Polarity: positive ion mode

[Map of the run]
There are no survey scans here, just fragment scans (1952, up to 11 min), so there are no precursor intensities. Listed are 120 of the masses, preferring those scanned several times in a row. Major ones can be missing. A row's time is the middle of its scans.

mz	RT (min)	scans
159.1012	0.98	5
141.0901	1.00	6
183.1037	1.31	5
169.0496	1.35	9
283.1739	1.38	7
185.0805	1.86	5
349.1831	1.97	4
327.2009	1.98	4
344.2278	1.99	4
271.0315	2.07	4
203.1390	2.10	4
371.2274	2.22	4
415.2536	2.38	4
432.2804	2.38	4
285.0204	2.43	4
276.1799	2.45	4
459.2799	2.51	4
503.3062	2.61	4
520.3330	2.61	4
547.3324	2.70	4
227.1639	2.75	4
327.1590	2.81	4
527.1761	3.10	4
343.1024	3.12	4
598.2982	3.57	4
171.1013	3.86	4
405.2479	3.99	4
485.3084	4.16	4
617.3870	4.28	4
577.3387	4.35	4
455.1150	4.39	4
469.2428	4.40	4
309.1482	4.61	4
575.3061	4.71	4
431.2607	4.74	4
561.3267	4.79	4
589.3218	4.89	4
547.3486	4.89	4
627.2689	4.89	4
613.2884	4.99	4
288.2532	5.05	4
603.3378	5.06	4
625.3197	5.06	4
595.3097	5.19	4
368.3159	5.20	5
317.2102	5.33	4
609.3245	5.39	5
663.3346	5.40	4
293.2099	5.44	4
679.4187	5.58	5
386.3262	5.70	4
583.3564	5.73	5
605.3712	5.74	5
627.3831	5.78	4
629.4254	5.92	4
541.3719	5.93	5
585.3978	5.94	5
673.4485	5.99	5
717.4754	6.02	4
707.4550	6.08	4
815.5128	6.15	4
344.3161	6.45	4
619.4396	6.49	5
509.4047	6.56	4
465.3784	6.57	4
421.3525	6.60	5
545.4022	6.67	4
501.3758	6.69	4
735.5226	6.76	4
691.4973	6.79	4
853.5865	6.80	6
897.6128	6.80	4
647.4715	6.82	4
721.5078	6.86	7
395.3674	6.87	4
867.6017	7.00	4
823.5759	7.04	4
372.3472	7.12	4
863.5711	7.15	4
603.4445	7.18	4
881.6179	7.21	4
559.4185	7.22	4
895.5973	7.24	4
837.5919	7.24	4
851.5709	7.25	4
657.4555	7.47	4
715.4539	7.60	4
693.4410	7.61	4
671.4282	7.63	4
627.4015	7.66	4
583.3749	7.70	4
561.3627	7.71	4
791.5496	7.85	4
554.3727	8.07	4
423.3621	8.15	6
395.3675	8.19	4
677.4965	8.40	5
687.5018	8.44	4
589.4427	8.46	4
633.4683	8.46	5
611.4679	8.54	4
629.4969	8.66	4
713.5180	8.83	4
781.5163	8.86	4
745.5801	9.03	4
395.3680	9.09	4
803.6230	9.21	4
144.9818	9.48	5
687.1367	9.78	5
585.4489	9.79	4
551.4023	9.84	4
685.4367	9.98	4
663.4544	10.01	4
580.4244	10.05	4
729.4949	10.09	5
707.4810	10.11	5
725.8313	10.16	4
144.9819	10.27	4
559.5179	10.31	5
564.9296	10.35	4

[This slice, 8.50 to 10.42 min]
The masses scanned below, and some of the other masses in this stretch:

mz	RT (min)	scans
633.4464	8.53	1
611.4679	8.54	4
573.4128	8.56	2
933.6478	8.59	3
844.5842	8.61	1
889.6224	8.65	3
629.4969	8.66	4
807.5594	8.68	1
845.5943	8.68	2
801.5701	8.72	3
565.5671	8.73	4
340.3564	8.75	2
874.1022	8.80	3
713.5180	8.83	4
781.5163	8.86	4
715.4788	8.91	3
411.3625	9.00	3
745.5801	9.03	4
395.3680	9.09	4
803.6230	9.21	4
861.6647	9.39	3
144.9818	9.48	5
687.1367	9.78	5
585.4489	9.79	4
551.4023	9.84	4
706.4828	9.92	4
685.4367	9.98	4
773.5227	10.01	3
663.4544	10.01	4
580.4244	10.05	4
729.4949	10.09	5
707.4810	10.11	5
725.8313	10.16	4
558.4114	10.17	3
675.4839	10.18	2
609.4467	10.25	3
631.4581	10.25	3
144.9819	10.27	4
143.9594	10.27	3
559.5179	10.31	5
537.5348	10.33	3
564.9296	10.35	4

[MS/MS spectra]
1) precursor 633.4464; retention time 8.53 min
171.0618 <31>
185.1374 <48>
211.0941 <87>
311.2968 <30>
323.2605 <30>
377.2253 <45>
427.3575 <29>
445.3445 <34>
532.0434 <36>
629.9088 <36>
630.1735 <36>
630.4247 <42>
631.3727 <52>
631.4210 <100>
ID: Tentative composition C39H62NaO5+. Another ion of the same compound would help confirm this.

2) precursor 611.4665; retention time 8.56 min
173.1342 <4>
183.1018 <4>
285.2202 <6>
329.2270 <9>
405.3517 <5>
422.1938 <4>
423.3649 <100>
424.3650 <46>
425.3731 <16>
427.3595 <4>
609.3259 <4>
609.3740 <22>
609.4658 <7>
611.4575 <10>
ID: Tentative composition C39H63O5+. This scan alone may not settle the call.

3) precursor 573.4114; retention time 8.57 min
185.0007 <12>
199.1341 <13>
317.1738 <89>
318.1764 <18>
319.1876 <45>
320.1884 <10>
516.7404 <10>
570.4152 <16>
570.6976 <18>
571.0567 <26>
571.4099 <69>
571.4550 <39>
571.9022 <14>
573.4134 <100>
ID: Tentative composition C33H58NaO6+. This scan alone may not settle the call.

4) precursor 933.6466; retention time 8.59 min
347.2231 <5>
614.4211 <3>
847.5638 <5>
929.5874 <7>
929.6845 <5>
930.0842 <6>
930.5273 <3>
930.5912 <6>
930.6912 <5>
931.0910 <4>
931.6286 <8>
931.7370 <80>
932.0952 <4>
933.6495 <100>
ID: Tentative composition C48H94NaO15+. Another ion of the same compound would help confirm this.

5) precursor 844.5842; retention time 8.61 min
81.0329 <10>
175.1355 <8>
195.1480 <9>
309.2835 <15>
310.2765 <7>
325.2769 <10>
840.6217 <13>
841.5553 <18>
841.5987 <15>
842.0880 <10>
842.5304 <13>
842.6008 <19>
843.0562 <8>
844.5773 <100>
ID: Tentative composition C47H84NNaO8P+. Another ion of the same compound would help confirm this.

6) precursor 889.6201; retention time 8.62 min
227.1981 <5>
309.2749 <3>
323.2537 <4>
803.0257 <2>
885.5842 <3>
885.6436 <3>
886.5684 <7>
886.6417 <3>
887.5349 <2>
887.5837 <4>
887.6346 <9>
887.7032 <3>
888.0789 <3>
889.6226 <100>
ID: Tentative composition C46H90NaO14+. This scan alone may not settle the call.

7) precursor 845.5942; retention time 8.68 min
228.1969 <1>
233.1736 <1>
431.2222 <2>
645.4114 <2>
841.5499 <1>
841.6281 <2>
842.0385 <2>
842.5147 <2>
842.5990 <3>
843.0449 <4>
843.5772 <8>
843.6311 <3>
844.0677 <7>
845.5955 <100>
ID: Tentative composition C44H86NaO13+. This scan alone may not settle the call.

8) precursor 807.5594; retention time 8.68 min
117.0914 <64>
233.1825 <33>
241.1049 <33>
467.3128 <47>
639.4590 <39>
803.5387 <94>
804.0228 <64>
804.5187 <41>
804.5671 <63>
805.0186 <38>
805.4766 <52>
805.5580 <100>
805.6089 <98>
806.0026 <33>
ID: Fragments with one fitting formula: 117.0914 C6H13O2+.

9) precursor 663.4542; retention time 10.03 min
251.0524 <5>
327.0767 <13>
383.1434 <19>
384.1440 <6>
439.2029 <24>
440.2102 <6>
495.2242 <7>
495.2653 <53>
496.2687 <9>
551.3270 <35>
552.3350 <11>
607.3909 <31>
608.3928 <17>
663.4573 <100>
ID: Neutral losses: C4H8 to 607.3909. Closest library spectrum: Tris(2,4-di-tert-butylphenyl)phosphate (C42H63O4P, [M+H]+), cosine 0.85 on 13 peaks; too weak to name it.

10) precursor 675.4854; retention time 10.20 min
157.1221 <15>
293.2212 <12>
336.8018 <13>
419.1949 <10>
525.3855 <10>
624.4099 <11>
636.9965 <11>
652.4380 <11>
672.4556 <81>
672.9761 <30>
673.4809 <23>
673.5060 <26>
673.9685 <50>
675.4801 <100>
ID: Fragments with one fitting formula: 157.1221 C9H17O2+.

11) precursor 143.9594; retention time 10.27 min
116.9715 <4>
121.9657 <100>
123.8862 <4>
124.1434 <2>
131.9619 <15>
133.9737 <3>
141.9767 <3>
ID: Likely inorganic or metal-containing ion. This scan alone may not settle the call. Estimated probability 0.75.

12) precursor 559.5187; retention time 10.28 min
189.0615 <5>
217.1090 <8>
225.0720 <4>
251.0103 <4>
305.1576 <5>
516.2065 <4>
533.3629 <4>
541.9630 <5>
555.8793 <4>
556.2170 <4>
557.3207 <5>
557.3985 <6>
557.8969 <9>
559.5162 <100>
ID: Tentative composition C34H68N2NaO2+. Another ion of the same compound would help confirm this.

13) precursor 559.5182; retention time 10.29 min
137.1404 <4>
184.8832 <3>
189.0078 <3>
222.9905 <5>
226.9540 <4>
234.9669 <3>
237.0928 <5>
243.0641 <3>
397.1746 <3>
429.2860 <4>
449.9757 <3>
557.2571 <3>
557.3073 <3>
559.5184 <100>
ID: Tentative composition C34H68N2NaO2+. Another ion of the same compound would help confirm this.

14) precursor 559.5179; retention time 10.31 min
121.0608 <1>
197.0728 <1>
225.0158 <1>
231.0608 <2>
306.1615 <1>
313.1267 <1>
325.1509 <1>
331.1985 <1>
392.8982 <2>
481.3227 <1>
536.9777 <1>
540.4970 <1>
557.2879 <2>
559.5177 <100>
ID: Tentative composition C34H68N2NaO2+. Another ion of the same compound would help confirm this.

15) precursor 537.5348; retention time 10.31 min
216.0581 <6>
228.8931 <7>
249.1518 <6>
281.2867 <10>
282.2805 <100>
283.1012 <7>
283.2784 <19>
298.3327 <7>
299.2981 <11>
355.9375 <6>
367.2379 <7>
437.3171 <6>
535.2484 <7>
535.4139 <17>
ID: C34H69N2O2+; most likely C34H68N2O2 as [M+H]+. No structure assigned.

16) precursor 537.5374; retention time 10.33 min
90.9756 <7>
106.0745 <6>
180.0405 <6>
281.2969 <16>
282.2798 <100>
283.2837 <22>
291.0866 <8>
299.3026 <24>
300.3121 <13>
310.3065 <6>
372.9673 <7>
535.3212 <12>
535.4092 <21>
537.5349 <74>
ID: Tentative composition C34H69N2O2+. This scan alone may not settle the call.

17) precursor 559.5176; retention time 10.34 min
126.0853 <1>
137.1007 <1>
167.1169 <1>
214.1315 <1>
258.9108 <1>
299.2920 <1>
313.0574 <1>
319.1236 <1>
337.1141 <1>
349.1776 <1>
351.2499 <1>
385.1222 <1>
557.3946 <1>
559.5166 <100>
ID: Comes out with scan 15, and the two masses fit one molecule, C34H68N2O2, as [M+H]+ there and [M+Na]+ here. So this ion is probably C34H68N2NaO2+.

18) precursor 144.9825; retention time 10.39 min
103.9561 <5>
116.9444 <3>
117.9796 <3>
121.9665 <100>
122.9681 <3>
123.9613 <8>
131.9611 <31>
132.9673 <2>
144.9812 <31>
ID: Likely inorganic or metal-containing ion. Estimated probability 0.80.

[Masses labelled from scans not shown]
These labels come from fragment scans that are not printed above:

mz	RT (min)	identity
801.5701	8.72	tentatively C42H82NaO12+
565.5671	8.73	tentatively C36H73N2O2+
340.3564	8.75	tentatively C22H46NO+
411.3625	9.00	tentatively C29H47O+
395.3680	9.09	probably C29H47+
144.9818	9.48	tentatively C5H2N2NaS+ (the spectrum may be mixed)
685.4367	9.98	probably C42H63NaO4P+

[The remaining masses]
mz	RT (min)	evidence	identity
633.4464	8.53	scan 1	tentatively C39H62NaO5+
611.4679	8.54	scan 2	tentatively C39H63O5+
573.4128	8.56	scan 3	tentatively C33H58NaO6+
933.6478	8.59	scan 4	tentatively C48H94NaO15+
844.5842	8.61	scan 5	tentatively C47H84NNaO8P+
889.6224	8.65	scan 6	tentatively C46H90NaO14+
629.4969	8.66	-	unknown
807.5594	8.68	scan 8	unknown
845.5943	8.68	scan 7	tentatively C44H86NaO13+
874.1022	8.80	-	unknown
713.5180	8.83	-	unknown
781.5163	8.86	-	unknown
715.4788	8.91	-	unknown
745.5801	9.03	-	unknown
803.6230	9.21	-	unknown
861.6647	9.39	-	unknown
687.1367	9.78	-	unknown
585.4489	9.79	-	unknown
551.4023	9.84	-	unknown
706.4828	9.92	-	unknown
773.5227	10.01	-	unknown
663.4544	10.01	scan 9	unknown
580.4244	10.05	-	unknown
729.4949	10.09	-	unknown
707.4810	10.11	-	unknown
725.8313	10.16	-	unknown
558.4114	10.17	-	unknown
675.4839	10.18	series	probably a PEG-type polymer or detergent, in a series 44.026 Da apart in neutral mass
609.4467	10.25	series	probably a PEG-type polymer or detergent, in a series 44.026 Da apart in neutral mass
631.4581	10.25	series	probably a PEG-type polymer or detergent, in a series 44.026 Da apart in neutral mass
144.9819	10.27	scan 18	probably an inorganic or metal-containing ion
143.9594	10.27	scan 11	probably an inorganic or metal-containing ion
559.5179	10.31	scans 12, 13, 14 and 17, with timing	probably [M+Na]+ of the molecule that gives 537.5348 (C34H68N2O2)
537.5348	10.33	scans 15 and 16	probably C34H68N2O2 [M+H]+
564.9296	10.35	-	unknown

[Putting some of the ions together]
- At 10.33 min, 2 masses probably come from one molecule, C34H68N2O2: 537.5348 [M+H]+ and 559.5179 [M+Na]+.